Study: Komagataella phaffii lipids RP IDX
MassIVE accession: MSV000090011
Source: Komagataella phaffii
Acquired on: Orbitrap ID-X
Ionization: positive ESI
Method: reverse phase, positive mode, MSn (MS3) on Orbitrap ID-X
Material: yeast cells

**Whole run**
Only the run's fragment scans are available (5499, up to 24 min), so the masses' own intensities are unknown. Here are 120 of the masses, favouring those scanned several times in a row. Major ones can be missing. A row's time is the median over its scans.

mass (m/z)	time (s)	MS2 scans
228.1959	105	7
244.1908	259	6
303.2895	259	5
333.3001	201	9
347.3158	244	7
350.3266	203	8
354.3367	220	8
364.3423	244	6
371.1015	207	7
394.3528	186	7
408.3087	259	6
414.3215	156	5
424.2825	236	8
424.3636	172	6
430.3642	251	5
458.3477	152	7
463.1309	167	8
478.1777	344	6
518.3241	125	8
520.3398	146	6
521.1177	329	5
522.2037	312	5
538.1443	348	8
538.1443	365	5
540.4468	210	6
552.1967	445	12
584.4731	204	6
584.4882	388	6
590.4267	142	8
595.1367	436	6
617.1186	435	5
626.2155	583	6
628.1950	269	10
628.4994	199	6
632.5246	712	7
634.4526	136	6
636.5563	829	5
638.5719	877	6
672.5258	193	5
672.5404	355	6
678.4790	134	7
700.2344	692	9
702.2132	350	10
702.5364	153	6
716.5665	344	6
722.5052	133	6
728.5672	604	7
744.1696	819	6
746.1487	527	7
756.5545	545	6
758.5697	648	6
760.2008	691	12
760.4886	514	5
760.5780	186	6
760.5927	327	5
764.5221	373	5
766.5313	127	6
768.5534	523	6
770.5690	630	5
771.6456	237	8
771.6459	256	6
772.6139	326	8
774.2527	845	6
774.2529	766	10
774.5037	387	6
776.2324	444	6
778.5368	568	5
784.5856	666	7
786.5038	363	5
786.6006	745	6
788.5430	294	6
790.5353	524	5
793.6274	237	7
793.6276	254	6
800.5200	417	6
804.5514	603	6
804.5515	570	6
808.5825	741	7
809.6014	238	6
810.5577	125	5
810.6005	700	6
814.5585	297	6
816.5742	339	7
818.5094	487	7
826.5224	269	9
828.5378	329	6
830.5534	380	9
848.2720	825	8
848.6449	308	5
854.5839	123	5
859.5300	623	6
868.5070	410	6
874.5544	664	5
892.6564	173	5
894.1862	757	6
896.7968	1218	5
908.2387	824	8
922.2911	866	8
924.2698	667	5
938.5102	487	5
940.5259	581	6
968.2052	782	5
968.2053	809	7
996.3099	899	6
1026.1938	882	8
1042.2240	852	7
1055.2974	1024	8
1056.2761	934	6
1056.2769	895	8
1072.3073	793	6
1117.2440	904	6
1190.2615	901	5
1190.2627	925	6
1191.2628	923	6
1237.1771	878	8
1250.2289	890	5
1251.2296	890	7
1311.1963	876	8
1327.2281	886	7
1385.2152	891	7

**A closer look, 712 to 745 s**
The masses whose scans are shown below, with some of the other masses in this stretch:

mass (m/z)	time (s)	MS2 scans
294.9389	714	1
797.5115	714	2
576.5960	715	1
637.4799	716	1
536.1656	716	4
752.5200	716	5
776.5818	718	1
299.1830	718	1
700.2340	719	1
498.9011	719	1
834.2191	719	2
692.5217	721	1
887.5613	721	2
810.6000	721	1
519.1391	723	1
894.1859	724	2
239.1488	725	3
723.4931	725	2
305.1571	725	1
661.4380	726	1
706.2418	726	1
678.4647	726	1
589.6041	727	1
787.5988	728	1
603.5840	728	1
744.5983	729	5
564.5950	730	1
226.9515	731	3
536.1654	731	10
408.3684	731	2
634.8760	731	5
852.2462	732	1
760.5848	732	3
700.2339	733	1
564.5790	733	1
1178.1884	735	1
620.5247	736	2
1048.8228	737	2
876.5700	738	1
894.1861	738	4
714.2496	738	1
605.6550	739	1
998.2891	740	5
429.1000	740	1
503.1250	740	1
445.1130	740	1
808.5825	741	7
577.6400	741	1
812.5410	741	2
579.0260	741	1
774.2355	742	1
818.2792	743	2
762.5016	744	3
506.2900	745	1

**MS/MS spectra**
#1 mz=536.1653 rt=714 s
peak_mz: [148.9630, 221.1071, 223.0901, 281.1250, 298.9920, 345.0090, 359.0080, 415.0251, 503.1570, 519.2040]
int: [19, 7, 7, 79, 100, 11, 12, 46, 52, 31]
Reads as siloxane background ion. A better scan would help confirm this. Estimated probability 0.93.

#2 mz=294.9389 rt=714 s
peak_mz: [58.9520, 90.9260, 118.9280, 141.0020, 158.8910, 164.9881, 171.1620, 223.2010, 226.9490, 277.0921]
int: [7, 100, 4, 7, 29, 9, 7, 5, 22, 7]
Reads as salt cluster ion. Estimated probability 0.65.

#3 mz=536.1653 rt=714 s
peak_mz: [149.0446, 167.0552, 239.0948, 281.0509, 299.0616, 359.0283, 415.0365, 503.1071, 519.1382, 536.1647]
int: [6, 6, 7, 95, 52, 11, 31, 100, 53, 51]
Neutral losses: NH3 to 519.1382. Small ions: 149.0446 C5H9O5+.

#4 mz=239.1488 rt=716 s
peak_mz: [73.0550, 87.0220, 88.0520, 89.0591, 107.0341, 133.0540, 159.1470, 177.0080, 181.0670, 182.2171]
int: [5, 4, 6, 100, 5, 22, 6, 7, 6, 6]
Tentative composition C10H23O6+. Estimated probability 0.64.
Peak formulas, by exact mass: m/z 89.0591 C4H9O2+ (loss of C6H14O4) | m/z 107.0341 C3H7O4+ (loss of C7H16O2)
Possible structures for C10H22O6 [M+H]+ (probability): pentaethylene glycol, OCCOCCOCCOCCOCCO, p=0.38 | none of these, p=0.62

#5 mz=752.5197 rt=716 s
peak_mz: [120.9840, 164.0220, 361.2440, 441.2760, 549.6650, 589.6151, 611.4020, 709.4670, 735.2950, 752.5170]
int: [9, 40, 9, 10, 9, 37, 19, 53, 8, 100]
Tentative composition C40H76NNaO8P+.

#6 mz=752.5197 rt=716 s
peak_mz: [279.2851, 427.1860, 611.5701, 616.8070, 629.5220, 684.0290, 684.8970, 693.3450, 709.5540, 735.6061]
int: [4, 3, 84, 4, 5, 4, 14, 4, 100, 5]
Tentative composition C40H76NNaO8P+. This ion alone may not settle the call. Some main peaks are unassigned, so the spectrum may be mixed.

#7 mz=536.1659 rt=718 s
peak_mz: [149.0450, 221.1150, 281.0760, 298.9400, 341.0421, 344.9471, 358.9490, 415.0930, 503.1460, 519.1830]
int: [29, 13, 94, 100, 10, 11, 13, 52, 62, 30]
Reads as siloxane background ion. A better scan would help confirm this. Estimated probability 0.93.

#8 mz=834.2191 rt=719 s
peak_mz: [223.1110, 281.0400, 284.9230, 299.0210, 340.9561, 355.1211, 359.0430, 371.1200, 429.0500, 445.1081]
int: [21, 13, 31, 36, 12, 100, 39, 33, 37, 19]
Reads as siloxane background ion. A better scan would help confirm this. Estimated probability 0.93.

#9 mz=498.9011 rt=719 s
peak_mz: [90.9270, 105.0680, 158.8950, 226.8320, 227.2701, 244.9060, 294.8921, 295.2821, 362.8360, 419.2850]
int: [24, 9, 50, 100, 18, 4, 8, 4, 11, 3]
Reads as salt cluster ion. Estimated probability 0.65.

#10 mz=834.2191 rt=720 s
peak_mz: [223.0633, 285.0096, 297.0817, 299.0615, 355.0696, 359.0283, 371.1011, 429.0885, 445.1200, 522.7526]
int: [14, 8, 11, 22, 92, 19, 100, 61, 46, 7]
Reads as siloxane background ion. Estimated probability 0.95.

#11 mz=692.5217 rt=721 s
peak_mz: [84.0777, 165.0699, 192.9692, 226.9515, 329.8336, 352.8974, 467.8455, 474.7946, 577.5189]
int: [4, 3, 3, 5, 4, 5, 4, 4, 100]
Tentative composition C37H75NO8P+. Estimated probability 0.87.

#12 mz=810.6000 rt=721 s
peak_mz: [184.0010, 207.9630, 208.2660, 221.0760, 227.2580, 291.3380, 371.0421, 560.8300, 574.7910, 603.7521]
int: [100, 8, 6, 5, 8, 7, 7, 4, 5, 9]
Tentative composition C46H85NO8P+. Estimated probability 0.74.
Peak formulas, by exact mass: m/z 184.0010 C3H7NO6P+ | m/z 207.9630 C4H3NO7P+

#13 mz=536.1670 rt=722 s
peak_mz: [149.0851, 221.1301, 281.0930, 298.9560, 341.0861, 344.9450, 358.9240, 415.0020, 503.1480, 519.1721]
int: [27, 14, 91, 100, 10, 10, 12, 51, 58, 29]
Reads as siloxane background ion. A better scan would help confirm this. Estimated probability 0.93.

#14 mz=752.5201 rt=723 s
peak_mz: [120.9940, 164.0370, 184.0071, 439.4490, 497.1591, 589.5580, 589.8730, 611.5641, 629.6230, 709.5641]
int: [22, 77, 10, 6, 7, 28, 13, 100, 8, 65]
Tentative composition C40H76NNaO8P+. This ion alone may not settle the call.

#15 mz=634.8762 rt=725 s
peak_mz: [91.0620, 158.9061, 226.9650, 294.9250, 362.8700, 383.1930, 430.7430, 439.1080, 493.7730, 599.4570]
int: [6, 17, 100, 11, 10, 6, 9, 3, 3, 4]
Reads as salt cluster ion. Estimated probability 0.65.

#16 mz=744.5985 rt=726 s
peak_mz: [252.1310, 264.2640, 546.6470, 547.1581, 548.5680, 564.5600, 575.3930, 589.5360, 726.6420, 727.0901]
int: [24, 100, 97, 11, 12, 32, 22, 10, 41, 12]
Tentative composition C42H82NO9+. Some main peaks are unassigned, so the spectrum may be mixed.

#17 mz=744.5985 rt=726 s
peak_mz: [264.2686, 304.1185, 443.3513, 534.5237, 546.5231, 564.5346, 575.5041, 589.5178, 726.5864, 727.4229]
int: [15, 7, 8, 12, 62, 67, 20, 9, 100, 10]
A weak lead: HexCer 36:1;O3, C42H81NO9, [M+H]+. Estimated probability 0.52.
Peak formulas, by exact mass: m/z 264.2686 C18H34N+ | m/z 534.5237 C35H68NO2+ | m/z 546.5231 C36H68NO2+ (loss of C6H14O7) | m/z 564.5346 C36H70NO3+ (loss of C6H12O6) | m/z 726.5864 C42H80NO8+ (loss of H2O)

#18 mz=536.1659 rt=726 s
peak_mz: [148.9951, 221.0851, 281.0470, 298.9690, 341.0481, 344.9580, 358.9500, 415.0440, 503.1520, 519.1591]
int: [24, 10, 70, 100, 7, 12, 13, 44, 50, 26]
Reads as siloxane background ion. A better scan would help confirm this. Estimated probability 0.93.

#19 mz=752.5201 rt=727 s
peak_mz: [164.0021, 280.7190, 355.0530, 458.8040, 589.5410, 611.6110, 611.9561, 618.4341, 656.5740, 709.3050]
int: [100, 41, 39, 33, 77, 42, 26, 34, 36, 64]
A weak lead: PC 32:2, C40H76NO8P, [M+Na]+.

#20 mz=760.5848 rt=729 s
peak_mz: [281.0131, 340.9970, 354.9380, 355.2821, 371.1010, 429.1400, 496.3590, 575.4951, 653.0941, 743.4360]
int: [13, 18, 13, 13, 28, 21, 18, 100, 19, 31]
The ion is C42H83NO8P+. A better scan would help confirm this.

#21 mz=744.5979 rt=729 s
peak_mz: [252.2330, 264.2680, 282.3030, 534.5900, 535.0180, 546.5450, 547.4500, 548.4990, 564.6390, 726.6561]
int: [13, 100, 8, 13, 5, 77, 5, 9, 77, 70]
Tentative composition C42H82NO9+.

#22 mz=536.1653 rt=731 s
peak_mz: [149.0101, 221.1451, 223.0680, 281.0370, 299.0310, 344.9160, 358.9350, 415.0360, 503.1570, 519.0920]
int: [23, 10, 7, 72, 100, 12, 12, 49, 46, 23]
Reads as siloxane background ion. A better scan would help confirm this. Estimated probability 0.93.

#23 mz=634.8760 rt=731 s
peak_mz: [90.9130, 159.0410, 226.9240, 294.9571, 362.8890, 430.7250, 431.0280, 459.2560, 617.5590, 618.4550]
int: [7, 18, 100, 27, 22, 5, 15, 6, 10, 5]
Reads as salt cluster ion. Estimated probability 0.65.

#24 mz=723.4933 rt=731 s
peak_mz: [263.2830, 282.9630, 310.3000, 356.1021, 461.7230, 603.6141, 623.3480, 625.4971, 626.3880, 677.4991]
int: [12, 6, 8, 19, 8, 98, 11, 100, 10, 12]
Tentative composition C39H73NaO8P+. This ion alone may not settle the call.

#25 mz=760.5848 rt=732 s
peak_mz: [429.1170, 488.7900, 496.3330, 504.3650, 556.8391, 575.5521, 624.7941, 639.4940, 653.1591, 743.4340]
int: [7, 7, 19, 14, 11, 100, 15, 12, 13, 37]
Tentative composition C42H83NO8P+. Estimated probability 0.87. Class: Glycerophospholipids.
Peak formulas, by exact mass: m/z 575.5521 C35H76O3P+ (loss of C7H7NO5) | m/z 639.4940 C34H72O8P+ (loss of C8H11N)

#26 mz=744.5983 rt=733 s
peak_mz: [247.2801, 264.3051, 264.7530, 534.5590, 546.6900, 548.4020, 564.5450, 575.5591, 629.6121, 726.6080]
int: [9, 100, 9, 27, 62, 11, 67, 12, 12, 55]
Tentative composition C42H82NO9+. A better scan would help confirm this. Some main peaks are unassigned, so the spectrum may be mixed.

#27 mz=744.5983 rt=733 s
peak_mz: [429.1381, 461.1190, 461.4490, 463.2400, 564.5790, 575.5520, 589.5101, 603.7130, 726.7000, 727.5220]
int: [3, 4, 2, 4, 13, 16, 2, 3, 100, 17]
Tentative composition C42H82NO9+. A better scan would help confirm this. Some main peaks are unassigned, so the spectrum may be mixed.

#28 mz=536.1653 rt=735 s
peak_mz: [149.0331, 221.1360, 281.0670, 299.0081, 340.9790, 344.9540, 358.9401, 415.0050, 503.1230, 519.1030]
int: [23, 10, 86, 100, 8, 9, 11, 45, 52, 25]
Reads as siloxane background ion. A better scan would help confirm this. Estimated probability 0.93.

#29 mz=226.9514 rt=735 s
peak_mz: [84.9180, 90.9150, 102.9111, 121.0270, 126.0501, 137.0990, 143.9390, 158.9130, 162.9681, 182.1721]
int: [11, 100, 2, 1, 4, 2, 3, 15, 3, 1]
Reads as salt cluster ion. Estimated probability 0.65.

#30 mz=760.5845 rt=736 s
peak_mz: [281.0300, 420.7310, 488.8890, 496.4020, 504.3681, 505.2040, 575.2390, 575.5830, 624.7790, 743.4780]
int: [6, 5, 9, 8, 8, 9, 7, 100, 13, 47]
Tentative composition C42H83NO8P+. A better scan would help confirm this.

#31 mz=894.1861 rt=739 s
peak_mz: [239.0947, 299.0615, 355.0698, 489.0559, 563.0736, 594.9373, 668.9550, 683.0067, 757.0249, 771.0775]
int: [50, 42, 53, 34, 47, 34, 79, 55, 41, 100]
No confident match or formula.

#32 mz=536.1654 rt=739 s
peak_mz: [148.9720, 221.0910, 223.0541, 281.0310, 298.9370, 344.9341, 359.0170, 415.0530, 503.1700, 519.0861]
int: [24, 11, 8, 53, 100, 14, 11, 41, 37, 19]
Reads as siloxane background ion. A better scan would help confirm this. Estimated probability 0.93.

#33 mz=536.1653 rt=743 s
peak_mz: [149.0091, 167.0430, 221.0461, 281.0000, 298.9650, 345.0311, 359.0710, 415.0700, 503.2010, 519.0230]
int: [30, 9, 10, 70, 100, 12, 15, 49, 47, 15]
Reads as siloxane background ion. A better scan would help confirm this. Estimated probability 0.93.

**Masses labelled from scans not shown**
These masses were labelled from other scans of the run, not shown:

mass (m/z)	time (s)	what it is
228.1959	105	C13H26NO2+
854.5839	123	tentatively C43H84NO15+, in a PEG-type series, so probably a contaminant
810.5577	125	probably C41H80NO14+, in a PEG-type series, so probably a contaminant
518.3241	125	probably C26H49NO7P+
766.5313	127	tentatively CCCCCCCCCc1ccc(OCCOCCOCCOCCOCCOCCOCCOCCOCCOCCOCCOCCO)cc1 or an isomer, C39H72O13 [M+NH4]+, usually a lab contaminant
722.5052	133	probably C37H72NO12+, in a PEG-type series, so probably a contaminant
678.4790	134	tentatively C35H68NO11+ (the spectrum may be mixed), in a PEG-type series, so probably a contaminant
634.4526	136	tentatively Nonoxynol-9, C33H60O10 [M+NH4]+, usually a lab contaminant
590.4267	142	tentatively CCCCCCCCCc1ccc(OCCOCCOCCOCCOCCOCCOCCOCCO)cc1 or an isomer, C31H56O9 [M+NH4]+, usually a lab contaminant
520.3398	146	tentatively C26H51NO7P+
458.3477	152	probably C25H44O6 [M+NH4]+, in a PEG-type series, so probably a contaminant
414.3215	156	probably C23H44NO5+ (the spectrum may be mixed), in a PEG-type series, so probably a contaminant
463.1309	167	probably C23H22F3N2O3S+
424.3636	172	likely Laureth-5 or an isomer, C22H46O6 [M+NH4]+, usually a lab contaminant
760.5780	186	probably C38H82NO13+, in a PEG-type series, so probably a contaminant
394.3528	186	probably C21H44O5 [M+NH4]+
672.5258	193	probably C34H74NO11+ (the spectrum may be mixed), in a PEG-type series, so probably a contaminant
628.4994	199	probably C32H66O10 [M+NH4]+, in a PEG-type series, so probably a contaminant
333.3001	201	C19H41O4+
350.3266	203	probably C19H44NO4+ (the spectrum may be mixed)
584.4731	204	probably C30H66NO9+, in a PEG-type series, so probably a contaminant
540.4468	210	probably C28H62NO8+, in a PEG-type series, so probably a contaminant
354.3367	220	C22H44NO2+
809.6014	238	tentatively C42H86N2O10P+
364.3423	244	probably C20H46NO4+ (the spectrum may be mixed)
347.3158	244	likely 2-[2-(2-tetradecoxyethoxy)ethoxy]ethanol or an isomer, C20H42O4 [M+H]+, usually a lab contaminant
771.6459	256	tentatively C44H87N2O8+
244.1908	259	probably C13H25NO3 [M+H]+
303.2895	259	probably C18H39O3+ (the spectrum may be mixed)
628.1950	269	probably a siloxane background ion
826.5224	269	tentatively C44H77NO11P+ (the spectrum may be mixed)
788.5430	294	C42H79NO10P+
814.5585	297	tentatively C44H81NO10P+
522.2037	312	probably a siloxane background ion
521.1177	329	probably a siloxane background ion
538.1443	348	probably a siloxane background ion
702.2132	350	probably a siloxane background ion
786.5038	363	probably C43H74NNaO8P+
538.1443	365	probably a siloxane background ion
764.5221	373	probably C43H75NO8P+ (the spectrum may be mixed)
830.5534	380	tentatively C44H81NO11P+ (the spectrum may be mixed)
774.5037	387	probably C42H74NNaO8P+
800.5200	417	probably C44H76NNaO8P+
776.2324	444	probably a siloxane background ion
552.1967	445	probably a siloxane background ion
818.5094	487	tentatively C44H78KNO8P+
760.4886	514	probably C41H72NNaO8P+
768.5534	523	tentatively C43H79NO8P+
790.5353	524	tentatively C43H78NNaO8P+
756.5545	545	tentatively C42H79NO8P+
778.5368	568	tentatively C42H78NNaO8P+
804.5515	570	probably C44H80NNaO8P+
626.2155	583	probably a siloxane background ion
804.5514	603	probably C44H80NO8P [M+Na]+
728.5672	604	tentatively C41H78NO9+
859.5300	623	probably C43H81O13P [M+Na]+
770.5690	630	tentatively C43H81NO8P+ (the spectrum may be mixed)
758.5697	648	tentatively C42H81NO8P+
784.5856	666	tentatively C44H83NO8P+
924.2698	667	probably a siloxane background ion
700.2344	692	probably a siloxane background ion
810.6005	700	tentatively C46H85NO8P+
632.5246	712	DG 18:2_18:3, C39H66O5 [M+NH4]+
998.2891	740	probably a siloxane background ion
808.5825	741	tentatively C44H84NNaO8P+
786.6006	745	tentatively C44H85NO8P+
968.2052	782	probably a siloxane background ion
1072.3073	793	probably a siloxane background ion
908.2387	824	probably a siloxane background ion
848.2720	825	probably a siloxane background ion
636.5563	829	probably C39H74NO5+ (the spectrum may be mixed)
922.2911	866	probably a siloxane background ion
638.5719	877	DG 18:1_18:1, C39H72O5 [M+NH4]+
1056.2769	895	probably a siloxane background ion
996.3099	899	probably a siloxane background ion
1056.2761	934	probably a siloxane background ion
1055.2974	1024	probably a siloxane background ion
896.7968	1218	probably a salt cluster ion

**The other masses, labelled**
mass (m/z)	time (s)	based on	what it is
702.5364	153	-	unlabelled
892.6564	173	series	likely an ethoxylated polymer, in a series 44.026 Da apart in neutral mass
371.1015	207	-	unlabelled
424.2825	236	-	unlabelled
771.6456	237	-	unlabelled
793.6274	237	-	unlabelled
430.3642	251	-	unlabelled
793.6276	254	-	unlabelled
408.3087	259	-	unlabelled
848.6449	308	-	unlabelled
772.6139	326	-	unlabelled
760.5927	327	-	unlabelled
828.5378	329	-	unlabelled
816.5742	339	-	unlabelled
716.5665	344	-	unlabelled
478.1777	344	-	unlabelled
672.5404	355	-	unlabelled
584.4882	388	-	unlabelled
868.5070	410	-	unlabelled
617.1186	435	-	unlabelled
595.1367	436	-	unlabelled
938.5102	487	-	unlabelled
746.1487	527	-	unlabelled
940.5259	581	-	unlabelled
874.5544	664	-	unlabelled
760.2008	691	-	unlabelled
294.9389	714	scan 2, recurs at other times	probably a salt cluster ion (perhaps background, or a peak's tail)
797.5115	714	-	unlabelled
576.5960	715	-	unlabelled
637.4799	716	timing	probably [M+Na]+ of the molecule that gives 632.5246 (DG 18:2_18:3)
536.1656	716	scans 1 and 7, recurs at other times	probably a siloxane background ion (perhaps background, or a peak's tail)
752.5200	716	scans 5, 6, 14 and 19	tentatively PC 32:2, C40H76NO8P [M+Na]+
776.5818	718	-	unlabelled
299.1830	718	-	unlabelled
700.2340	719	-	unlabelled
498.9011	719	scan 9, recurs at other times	probably a salt cluster ion (perhaps background, or a peak's tail)
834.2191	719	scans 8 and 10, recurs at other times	probably a siloxane background ion (perhaps background, or a peak's tail)
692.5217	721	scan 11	tentatively C37H75NO8P+
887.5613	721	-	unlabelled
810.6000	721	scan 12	tentatively C46H85NO8P+
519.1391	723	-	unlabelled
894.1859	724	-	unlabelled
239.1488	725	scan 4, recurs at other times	tentatively C10H23O6+ (perhaps background, or a peak's tail)
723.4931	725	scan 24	tentatively C39H73NaO8P+
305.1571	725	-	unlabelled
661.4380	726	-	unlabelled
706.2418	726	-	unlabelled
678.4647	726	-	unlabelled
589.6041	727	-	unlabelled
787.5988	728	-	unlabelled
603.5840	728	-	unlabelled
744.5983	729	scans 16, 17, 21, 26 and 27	tentatively HexCer 36:1;O3, C42H81NO9 [M+H]+
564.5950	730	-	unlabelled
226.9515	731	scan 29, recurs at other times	probably a salt cluster ion (perhaps background, or a peak's tail)
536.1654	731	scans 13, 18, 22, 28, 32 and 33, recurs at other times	probably a siloxane background ion (perhaps background, or a peak's tail)
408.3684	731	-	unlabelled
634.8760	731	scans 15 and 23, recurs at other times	probably a salt cluster ion (perhaps background, or a peak's tail)
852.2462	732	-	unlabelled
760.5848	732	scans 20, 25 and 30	probably C42H83NO8P+
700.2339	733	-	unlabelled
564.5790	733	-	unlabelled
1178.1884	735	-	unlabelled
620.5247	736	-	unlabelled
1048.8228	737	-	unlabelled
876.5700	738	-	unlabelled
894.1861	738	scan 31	unlabelled
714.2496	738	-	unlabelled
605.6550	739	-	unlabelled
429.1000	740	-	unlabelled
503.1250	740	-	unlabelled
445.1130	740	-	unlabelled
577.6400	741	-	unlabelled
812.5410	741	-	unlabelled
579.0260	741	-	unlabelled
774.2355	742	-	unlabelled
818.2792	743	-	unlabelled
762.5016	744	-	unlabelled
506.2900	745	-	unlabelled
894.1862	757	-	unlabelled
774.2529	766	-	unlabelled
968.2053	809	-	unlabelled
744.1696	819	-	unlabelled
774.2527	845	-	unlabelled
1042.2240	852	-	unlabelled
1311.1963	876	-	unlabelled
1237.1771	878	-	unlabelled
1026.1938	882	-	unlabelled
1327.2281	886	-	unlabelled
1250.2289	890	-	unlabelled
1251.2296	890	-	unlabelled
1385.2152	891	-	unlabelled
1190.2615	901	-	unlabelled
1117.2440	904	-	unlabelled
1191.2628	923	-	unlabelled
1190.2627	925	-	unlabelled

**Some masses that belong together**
- At 712 s, 2 masses probably come from one molecule, DG 18:2_18:3 (C39H66O5): 632.5246 [M+NH4]+ and 637.4799 [M+Na]+.